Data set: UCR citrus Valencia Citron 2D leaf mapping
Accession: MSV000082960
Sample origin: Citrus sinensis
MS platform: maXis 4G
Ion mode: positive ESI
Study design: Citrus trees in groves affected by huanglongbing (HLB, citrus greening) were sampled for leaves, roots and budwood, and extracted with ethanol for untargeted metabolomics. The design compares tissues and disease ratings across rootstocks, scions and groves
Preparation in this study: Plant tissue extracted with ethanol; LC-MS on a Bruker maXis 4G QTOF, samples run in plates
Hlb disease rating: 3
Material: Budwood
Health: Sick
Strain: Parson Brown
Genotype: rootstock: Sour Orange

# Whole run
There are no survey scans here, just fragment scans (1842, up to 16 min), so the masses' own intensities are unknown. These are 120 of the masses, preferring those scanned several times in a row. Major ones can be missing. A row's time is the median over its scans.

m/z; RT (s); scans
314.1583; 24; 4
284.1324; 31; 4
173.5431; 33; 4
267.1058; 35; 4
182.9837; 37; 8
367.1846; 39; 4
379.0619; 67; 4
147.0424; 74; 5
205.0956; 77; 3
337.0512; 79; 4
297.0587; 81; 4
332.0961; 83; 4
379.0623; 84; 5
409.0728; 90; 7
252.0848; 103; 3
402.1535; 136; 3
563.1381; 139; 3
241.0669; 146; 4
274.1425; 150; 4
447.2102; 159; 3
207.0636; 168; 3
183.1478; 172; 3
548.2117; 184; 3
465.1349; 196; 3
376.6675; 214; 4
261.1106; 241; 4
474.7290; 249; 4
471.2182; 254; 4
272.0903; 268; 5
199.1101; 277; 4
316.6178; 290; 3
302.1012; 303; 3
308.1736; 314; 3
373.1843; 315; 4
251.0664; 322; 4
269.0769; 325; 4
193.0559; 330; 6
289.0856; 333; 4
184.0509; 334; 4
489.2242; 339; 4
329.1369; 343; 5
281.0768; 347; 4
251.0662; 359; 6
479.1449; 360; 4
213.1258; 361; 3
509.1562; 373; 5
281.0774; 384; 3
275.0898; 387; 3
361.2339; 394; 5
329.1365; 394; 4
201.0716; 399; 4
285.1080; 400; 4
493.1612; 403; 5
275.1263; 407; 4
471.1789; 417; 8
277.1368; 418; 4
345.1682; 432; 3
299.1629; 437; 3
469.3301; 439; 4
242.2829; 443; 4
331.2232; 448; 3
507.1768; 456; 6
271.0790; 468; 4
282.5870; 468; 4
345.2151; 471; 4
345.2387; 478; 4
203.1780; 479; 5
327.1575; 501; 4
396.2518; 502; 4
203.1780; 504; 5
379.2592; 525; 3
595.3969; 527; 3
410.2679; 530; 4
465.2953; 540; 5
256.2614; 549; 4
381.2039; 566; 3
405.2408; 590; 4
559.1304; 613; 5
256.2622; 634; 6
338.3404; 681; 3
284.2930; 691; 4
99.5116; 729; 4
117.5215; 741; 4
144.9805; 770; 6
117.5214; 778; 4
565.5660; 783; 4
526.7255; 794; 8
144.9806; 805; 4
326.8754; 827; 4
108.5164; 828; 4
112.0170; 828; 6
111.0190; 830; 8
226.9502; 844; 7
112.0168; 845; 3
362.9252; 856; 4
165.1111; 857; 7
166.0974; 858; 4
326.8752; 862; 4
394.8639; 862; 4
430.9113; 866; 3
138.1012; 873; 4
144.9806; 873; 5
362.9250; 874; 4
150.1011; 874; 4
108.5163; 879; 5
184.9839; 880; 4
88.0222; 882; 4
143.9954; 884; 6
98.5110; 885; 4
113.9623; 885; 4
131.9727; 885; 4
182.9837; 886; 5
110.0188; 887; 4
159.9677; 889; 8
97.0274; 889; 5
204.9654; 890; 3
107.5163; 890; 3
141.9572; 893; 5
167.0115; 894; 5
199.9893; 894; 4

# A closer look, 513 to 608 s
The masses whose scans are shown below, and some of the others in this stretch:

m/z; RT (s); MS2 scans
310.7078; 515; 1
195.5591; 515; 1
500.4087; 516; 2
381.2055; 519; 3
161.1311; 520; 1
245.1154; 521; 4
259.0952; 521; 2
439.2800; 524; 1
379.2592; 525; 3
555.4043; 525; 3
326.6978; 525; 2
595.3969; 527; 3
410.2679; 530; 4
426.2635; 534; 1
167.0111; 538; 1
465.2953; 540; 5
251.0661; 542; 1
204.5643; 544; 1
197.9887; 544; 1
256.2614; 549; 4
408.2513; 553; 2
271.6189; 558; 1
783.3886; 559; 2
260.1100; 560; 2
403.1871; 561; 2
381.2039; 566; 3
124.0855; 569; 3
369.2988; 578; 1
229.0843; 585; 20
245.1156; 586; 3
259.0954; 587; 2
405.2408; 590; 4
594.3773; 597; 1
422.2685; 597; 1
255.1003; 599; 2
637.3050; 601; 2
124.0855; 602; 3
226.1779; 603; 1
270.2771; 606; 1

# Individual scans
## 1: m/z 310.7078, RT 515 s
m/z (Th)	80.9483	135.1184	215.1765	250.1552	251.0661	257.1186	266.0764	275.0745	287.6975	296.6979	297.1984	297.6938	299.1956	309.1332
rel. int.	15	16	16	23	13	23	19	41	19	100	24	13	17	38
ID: No annotation.

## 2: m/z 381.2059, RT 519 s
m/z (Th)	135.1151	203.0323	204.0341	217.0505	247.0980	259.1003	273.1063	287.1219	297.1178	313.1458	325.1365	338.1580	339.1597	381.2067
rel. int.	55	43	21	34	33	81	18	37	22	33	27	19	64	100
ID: Ion formula probably C24H29O4+. This scan alone may not settle the call.

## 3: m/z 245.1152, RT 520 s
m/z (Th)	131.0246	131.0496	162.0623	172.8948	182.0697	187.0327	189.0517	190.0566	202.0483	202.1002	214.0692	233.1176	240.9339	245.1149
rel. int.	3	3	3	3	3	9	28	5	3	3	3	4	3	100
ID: Ion formula probably C15H17O3+. (p = 0.52).
Possible structures for C15H16O3 [M+H]+ (probability):
  0.35 Osthole, COc1ccc2ccc(=O)oc2c1CC=C(C)C
  0.65 not listed
Assigned peaks:
  189.0517 C11H9O3+ loss of C4H8
  245.1149 precursor

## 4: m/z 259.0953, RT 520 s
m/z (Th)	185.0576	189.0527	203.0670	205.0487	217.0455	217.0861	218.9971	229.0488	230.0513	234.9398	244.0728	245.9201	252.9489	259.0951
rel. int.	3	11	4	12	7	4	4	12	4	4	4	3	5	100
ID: C15H15O4+; most likely C15H14O4 as [M+H]+. No structure assigned. (p = 0.81).
Possible structures for C15H14O4 [M+H]+ (probability):
  0.35 Ptaeroxylin, CC1=CCc2c(cc3oc(C)cc(=O)c3c2O)OC1
  0.04 CC1=CCc2c(cc(O)c3c(=O)cc(C)oc23)OC1
  0.61 not listed
Assigned peaks:
  185.0576 C12H9O2+ loss of C3H6O2
  189.0527 C11H9O3+ loss of C4H6O
  203.0670 C12H11O3+ loss of C3H4O
  205.0487 C11H9O4+ loss of C4H6
  217.0861 C13H13O3+ loss of C2H2O
  229.0488 C13H9O4+ loss of C2H6
  259.0951 precursor

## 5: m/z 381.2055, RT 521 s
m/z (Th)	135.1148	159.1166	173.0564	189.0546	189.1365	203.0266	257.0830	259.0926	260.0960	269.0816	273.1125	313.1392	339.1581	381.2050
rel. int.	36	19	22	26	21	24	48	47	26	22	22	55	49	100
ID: Ion formula probably C24H29O4+. This scan alone may not settle the call.

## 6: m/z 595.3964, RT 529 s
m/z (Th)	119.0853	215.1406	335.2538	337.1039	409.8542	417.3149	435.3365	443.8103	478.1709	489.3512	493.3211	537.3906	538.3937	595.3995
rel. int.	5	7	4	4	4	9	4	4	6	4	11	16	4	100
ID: Fragments with one fitting formula: 119.0853 C9H11+.

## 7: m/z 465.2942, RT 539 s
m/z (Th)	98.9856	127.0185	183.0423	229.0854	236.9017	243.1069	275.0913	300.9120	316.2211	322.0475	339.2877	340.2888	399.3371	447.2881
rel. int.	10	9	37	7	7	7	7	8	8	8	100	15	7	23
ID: Ion formula probably C23H46O7P+. This scan alone may not settle the call. (p = 0.75).
Possible structures for C23H45O7P [M+H]+ (probability):
  0.27 CCCCCCCCC=CCCCCCCCC(=O)OCC(O)COP(=O)(O)OCC
  0.19 CCCCCCCCC=CCCCCCCCC(=O)OCC(O)COP(=O)(OC)OC
  0.54 not listed
Assigned peaks:
  339.2877 C21H39O3+

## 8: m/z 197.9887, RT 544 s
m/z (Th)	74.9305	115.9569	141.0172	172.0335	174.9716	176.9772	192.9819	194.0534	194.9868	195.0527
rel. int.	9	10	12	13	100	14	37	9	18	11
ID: Likely inorganic or metal-containing ion. (p = 0.80)

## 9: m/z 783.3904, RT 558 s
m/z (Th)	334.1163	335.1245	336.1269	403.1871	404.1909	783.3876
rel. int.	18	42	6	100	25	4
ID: Ion formula probably C48H56NaO8+. (p = 0.86) Class: Coumarins and derivatives.

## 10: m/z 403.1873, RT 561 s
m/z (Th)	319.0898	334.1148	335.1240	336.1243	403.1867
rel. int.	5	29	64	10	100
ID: Ion formula probably C24H28NaO4+. This scan alone may not settle the call.

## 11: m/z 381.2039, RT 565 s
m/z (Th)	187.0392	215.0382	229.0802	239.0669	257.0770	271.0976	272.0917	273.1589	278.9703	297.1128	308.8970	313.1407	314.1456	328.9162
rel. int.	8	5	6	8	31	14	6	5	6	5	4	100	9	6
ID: C24H29O4+; most likely C24H28O4 as [M+H]+. No structure assigned. (p = 0.81). Class: Coumarins and derivatives. This scan alone may not settle the call.
Possible structures for C24H28O4 [M+H]+ (probability):
  0.39 Ponfolin, C=CC(C)(C)Oc1c2c(c(C(C)(C)C=C)c3oc(=O)ccc13)OC(C)(C)C=C2
  0.05 Clausarin, C=CC(C)(C)c1cc2c(O)c3c(c(C(C)(C)C=C)c2oc1=O)OC(C)(C)C=C3
  0.56 not listed
Assigned peaks:
  187.0392 C11H7O3+
  239.0669 C15H11O3+
  257.0770 C15H13O4+
  313.1407 C19H21O4+ loss of C5H8

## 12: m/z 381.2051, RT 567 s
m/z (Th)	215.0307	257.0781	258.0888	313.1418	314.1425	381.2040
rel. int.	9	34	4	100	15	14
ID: C24H29O4+; most likely C24H28O4 as [M+H]+. No structure assigned. (p = 0.84). Class: Coumarins and derivatives.
Possible structures for C24H28O4 [M+H]+ (probability):
  0.48 Ponfolin, C=CC(C)(C)Oc1c2c(c(C(C)(C)C=C)c3oc(=O)ccc13)OC(C)(C)C=C2
  0.06 Clausarin, C=CC(C)(C)c1cc2c(O)c3c(c(C(C)(C)C=C)c2oc1=O)OC(C)(C)C=C3
  0.46 not listed
Assigned peaks:
  215.0307 C12H7O4+
  257.0781 C15H13O4+
  313.1418 C19H21O4+ loss of C5H8
  381.2040 precursor

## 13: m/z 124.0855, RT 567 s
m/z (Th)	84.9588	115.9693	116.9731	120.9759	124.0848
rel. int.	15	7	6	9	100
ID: Likely inorganic or metal-containing ion. This scan alone may not settle the call. (p = 0.74)

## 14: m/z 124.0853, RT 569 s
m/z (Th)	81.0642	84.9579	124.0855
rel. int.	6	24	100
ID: Likely inorganic or metal-containing ion. This scan alone may not settle the call. (p = 0.76)

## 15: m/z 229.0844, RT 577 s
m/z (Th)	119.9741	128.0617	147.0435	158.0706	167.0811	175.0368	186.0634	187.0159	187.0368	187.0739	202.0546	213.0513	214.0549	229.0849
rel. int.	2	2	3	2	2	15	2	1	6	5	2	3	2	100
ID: C14H13O3+; most likely C14H12O3 as [M+H]+. No structure assigned. This scan alone may not settle the call. (p = 0.91).
Possible structures for C14H12O3 [M+H]+ (probability):
  0.17 Seselin, CC1(C)C=Cc2c(ccc3ccc(=O)oc23)O1
  0.10 Xanthyletin, CC1(C)C=Cc2cc3ccc(=O)oc3cc2O1
  0.73 not listed
Assigned peaks:
  147.0435 C9H7O2+ loss of C5H6O
  175.0368 C10H7O3+ loss of C4H6
  187.0368 C11H7O3+ loss of C3H6
  187.0739 C12H11O2+ loss of C2H2O
  213.0513 C13H9O3+ loss of CH4
  229.0849 precursor

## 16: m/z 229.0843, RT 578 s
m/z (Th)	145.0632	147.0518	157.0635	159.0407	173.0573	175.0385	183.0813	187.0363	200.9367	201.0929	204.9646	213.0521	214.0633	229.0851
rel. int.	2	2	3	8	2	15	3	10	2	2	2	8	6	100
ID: Ion formula probably C14H13O3+. (p = 0.86).
Possible structures for C14H12O3 [M+H]+ (probability):
  0.11 Seselin, CC1(C)C=Cc2c(ccc3ccc(=O)oc23)O1
  0.04 2,2-dimethylpyrano[2,3-b]chromen-5-one, CC1(C)C=Cc2c(oc3ccccc3c2=O)O1
  0.85 not listed
Assigned peaks:
  145.0632 C10H9O+ loss of C4H4O2
  157.0635 C11H9O+ loss of C3H4O2
  173.0573 C11H9O2+ loss of C3H4O
  175.0385 C10H7O3+ loss of C4H6
  187.0363 C11H7O3+ loss of C3H6
  213.0521 C13H9O3+ loss of CH4
  229.0851 precursor

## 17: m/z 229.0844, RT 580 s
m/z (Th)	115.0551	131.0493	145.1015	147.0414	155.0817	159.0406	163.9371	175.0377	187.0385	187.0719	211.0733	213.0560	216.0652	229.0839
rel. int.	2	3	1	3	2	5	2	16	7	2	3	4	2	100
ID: C14H13O3+; most likely C14H12O3 as [M+H]+. No structure assigned. (p = 0.80). Class: Coumarins and derivatives. This scan alone may not settle the call.
Possible structures for C14H12O3 [M+H]+ (probability):
  0.08 Seselin, CC1(C)C=Cc2c(ccc3ccc(=O)oc23)O1
  0.07 angenomalin, C=C(C)C1Cc2c(ccc3ccc(=O)oc23)O1
  0.85 not listed
Assigned peaks:
  131.0493 C9H7O+ loss of C5H6O2
  147.0414 C9H7O2+ loss of C5H6O
  175.0377 C10H7O3+ loss of C4H6
  187.0385 C11H7O3+ loss of C3H6
  211.0733 C14H11O2+ loss of H2O
  229.0839 precursor

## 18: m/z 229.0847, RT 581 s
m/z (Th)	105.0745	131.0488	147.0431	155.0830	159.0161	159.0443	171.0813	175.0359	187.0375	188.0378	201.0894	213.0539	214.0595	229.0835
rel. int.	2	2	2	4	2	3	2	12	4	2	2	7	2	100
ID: Ion formula probably C14H13O3+. (p = 0.86).
Possible structures for C14H12O3 [M+H]+ (probability):
  0.14 angenomalin, C=C(C)C1Cc2c(ccc3ccc(=O)oc23)O1
  0.08 2-prop-1-en-2-yl-2,3-dihydrofuro[2,3-g]chromen-6-one, C=C(C)C1Cc2cc3oc(=O)ccc3cc2O1
  0.78 not listed
Assigned peaks:
  131.0488 C9H7O+ loss of C5H6O2
  147.0431 C9H7O2+ loss of C5H6O
  155.0830 C12H11+ loss of C2H2O3
  175.0359 C10H7O3+ loss of C4H6
  187.0375 C11H7O3+ loss of C3H6
  201.0894 C13H13O2+ loss of CO
  213.0539 C13H9O3+ loss of CH4
  229.0835 precursor

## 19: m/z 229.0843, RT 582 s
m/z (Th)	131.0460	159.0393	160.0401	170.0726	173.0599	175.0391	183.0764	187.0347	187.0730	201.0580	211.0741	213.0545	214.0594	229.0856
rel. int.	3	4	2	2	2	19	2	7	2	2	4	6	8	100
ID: C14H13O3+; most likely C14H12O3 as [M+H]+. No structure assigned. (p = 0.80). Class: Coumarins and derivatives. This scan alone may not settle the call.
Possible structures for C14H12O3 [M+H]+ (probability):
  0.08 Seselin, CC1(C)C=Cc2c(ccc3ccc(=O)oc23)O1
  0.07 angenomalin, C=C(C)C1Cc2c(ccc3ccc(=O)oc23)O1
  0.85 not listed
Assigned peaks:
  173.0599 C11H9O2+ loss of C3H4O
  175.0391 C10H7O3+ loss of C4H6
  187.0730 C12H11O2+ loss of C2H2O
  211.0741 C14H11O2+ loss of H2O
  213.0545 C13H9O3+ loss of CH4
  229.0856 precursor

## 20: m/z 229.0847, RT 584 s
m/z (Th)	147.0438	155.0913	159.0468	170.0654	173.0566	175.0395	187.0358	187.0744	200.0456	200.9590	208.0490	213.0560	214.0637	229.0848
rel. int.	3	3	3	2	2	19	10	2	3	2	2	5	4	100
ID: Composition C14H13O3+; not identified further.

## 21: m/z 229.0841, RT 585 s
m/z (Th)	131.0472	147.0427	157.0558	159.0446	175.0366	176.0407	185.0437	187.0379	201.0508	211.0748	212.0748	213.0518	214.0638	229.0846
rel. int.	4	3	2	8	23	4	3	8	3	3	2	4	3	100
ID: Composition C14H13O3+; not identified further. This scan alone may not settle the call. (p = 0.97).
Possible structures (probability):
  0.10 2-prop-1-en-2-yl-2,3-dihydrofuro[2,3-g]chromen-6-one, C=C(C)C1Cc2cc3oc(=O)ccc3cc2O1 as [M+H]+
  0.06 Marmesin, CC(C)(O)C1Cc2cc3ccc(=O)oc3cc2O1 as [M+H-H2O]+
  0.84 not listed
Assigned peaks:
  131.0472 C9H7O+ loss of C5H6O2
  147.0427 C9H7O2+ loss of C5H6O
  175.0366 C10H7O3+ loss of C4H6
  187.0379 C11H7O3+ loss of C3H6
  211.0748 C14H11O2+ loss of H2O
  213.0518 C13H9O3+ loss of CH4
  229.0846 precursor

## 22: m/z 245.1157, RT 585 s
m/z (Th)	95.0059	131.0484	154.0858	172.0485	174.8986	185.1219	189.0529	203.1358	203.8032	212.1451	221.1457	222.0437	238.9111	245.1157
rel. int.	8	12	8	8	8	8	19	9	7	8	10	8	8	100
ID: Ion formula probably C15H17O3+. This scan alone may not settle the call.

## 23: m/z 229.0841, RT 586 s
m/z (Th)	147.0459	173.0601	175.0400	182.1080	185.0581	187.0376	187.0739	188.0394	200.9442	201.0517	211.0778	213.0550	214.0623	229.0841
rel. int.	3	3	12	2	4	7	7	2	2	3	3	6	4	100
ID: Composition C14H13O3+; not identified further. This scan alone may not settle the call.

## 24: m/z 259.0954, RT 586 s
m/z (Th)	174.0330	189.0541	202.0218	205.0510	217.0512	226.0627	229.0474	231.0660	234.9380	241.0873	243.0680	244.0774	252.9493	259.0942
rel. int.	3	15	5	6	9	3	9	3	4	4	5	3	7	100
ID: C15H15O4+; most likely C15H14O4 as [M+H]+. No structure assigned.

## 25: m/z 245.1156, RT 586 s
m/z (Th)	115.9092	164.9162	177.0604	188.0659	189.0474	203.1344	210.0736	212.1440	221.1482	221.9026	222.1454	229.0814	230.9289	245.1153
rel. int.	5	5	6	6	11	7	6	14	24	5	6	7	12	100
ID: Ion formula probably C15H17O3+. This scan alone may not settle the call.

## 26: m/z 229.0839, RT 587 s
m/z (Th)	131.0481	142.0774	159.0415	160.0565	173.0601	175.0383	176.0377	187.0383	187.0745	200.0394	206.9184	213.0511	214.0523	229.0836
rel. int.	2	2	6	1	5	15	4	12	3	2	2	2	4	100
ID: Ion formula probably C14H13O3+. (p = 0.68).
Assigned peaks:
  131.0481 C9H7O+ loss of C5H6O2
  159.0415 C10H7O2+ loss of C4H6O
  175.0383 C10H7O3+ loss of C4H6
  187.0383 C11H7O3+ loss of C3H6
  187.0745 C12H11O2+ loss of C2H2O
  213.0511 C13H9O3+ loss of CH4
  229.0836 precursor

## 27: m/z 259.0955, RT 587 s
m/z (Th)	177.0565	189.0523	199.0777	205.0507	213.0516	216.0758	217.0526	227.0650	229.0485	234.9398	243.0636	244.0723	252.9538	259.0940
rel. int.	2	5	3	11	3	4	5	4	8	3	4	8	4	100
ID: C15H15O4+; most likely C15H14O4 as [M+H]+. No structure assigned.

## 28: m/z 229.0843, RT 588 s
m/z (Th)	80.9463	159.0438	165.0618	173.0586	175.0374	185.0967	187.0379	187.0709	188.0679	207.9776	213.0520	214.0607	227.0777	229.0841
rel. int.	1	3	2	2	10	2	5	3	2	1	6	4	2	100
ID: Composition C14H13O3+; not identified further. This scan alone may not settle the call.

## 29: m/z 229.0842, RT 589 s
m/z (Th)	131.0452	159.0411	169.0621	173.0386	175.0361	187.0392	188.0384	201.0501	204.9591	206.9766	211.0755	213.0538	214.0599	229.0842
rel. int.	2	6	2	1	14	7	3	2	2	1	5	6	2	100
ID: Ion formula probably C14H13O3+. (p = 0.68). Class: Coumarins and derivatives.
Possible structures for C14H12O3 [M+H]+ (probability):
  0.25 Seselin, CC1(C)C=Cc2c(ccc3ccc(=O)oc23)O1
  0.08 2,2-dimethylpyrano[3,2-h]chromen-9-one, CC1(C)C=Cc2ccc3ccc(=O)oc3c2O1
  0.04 2,2-dimethylpyrano[2,3-b]chromen-5-one, CC1(C)C=Cc2c(oc3ccccc3c2=O)O1
  0.63 not listed
Assigned peaks:
  169.0621 C12H9O+ loss of C2H4O2
  175.0361 C10H7O3+ loss of C4H6
  187.0392 C11H7O3+ loss of C3H6
  211.0755 C14H11O2+ loss of H2O
  213.0538 C13H9O3+ loss of CH4
  229.0842 precursor

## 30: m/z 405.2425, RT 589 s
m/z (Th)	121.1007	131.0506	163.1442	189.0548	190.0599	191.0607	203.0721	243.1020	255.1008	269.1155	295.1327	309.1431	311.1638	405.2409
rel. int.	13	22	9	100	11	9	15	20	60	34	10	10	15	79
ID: Tentative formulas, best first: C19H37N2O5S+ 0.20. Fragments with one fitting formula: 121.1007 C9H13+.

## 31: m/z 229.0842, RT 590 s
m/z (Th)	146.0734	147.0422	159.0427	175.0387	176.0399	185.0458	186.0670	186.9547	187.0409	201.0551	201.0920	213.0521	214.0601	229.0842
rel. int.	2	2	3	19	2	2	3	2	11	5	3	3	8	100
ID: C14H13O3+; most likely C14H12O3 as [M+H]+. No structure assigned. (p = 0.80). Class: Coumarins and derivatives. This scan alone may not settle the call.
Possible structures for C14H12O3 [M+H]+ (probability):
  0.08 Seselin, CC1(C)C=Cc2c(ccc3ccc(=O)oc23)O1
  0.07 angenomalin, C=C(C)C1Cc2c(ccc3ccc(=O)oc23)O1
  0.85 not listed
Assigned peaks:
  147.0422 C9H7O2+ loss of C5H6O
  159.0427 C10H7O2+ loss of C4H6O
  175.0387 C10H7O3+ loss of C4H6
  213.0521 C13H9O3+ loss of CH4
  229.0842 precursor

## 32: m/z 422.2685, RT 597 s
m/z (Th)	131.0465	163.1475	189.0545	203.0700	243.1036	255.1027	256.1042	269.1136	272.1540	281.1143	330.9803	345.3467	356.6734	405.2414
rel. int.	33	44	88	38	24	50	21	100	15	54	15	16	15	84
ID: Tentative formulas, best first: C19H40N3O5S+ 0.19. Neutral losses: NH3 to 405.2414. Fragments with one fitting formula: 163.1475 C12H19+.

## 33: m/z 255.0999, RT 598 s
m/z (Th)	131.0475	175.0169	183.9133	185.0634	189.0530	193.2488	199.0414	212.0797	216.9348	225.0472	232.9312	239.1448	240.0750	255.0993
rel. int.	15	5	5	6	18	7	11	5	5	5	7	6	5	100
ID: Composition C16H15O3+; not identified further. This scan alone may not settle the call.

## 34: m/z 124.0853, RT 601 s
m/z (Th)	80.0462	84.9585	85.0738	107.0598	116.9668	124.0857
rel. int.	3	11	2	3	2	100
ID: Likely inorganic or metal-containing ion. This scan alone may not settle the call. (p = 0.65)

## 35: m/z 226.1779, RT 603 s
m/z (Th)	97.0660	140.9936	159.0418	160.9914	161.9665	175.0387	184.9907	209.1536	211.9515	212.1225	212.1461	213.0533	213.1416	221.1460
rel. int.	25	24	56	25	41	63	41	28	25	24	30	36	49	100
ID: Composition C13H24NO2+; not identified further. This scan alone may not settle the call. Much of the strong signal is not assigned to this ion.

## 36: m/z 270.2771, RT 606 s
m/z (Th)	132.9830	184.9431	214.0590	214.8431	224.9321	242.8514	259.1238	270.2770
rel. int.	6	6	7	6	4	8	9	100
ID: Ion formula probably C17H36NO+. This scan alone may not settle the call.

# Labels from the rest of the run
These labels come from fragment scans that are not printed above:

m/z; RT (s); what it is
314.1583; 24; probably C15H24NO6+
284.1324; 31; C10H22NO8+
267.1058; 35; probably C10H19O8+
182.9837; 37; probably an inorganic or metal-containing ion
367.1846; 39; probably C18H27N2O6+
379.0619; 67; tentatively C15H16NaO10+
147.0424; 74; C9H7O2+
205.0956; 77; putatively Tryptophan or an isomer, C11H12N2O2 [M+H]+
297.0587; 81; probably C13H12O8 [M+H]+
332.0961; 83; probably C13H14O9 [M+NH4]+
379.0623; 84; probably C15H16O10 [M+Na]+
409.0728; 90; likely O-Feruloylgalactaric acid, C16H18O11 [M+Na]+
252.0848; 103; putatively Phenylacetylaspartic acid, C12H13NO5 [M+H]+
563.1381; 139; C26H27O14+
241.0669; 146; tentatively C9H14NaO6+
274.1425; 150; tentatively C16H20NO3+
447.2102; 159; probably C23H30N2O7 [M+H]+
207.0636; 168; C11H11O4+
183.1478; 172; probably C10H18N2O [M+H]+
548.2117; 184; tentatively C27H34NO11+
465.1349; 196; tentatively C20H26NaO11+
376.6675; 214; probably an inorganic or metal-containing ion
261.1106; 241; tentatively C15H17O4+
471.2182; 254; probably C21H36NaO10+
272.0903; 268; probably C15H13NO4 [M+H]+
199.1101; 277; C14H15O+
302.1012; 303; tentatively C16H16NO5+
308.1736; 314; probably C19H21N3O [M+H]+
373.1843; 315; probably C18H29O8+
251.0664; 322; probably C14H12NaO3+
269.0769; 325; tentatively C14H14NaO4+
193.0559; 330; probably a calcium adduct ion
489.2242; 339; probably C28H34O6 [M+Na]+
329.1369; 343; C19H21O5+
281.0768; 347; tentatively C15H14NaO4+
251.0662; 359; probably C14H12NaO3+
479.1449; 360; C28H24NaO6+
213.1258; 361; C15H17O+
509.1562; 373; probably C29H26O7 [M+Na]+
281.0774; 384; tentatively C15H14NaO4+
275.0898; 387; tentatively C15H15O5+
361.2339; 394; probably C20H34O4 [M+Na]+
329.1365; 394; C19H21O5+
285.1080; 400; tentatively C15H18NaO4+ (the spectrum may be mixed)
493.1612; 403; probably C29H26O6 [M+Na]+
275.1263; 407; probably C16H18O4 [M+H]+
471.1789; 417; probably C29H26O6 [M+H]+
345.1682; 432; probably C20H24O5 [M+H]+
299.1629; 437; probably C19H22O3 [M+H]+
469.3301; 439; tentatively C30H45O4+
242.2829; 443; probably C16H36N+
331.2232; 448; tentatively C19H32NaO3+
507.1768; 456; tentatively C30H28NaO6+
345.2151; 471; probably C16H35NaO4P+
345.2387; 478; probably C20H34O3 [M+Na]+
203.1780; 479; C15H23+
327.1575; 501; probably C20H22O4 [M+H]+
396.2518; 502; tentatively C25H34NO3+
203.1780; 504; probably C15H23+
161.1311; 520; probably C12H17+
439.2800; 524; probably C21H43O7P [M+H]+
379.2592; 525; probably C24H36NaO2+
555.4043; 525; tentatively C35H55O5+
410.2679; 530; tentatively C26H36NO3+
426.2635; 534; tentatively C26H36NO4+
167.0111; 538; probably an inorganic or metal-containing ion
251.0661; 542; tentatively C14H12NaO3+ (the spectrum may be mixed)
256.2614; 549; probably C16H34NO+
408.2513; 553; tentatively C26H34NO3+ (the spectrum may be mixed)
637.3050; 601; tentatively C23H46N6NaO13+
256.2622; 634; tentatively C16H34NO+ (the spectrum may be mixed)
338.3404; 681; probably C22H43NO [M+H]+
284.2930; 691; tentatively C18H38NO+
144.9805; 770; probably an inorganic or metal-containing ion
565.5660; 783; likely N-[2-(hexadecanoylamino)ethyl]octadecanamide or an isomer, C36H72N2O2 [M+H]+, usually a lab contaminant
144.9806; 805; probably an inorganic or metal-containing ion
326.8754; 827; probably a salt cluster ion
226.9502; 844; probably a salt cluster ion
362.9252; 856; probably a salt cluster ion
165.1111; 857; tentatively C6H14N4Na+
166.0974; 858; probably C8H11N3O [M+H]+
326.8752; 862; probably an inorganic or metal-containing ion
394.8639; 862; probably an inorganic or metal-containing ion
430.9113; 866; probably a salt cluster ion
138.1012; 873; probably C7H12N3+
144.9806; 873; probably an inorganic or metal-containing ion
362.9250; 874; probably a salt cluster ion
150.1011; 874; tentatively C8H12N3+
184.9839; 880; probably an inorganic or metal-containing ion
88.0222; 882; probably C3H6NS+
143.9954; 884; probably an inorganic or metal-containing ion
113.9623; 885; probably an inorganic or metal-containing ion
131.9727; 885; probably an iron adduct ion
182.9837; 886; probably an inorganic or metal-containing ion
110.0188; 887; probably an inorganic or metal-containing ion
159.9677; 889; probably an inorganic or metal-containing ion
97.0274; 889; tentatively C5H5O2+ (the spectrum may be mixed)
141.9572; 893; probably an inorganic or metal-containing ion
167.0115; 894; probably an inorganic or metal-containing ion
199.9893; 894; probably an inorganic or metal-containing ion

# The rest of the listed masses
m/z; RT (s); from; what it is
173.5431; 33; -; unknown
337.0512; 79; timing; probably [M+Na]+ of the molecule that gives 332.0961 (C13H14O9)
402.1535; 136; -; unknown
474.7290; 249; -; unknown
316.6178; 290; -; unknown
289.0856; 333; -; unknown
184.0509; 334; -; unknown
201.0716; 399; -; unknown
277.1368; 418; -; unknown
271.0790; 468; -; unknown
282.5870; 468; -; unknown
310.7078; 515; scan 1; unknown
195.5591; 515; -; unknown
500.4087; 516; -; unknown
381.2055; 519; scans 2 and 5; tentatively C24H29O4+
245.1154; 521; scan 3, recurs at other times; tentatively C15H17O3+ (perhaps background, or a peak's tail)
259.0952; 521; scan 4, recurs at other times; probably C15H14O4 [M+H]+ (perhaps background, or a peak's tail)
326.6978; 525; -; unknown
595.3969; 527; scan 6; unknown
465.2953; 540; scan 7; tentatively C23H46O7P+
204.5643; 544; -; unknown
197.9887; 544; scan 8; probably an inorganic or metal-containing ion
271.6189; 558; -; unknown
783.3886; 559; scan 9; tentatively C48H56NaO8+
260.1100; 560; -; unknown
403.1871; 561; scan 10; tentatively C24H28NaO4+
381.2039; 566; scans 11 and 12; probably C24H28O4 [M+H]+
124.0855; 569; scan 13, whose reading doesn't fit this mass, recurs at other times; unknown (perhaps background, or a peak's tail)
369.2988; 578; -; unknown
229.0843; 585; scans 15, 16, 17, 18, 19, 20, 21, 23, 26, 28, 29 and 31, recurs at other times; probably C14H12O3 [M+H]+ (perhaps background, or a peak's tail)
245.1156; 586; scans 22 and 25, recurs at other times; tentatively C15H17O3+ (perhaps background, or a peak's tail)
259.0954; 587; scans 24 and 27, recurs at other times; probably C15H14O4 [M+H]+ (perhaps background, or a peak's tail)
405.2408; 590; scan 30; unknown
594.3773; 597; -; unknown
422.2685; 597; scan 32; unknown
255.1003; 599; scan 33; probably C16H15O3+
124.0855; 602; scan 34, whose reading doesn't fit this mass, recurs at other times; unknown (perhaps background, or a peak's tail)
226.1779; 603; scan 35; probably C13H24NO2+ (the spectrum may be mixed)
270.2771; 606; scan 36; tentatively C17H36NO+
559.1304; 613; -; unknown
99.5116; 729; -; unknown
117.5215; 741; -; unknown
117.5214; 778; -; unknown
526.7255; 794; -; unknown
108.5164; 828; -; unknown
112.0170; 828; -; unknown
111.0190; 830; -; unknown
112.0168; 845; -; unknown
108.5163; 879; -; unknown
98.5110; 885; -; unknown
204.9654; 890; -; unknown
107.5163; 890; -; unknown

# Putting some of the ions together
- At 83 s, 2 masses probably come from one molecule, C13H14O9: 332.0961 [M+NH4]+ and 337.0512 [M+Na]+.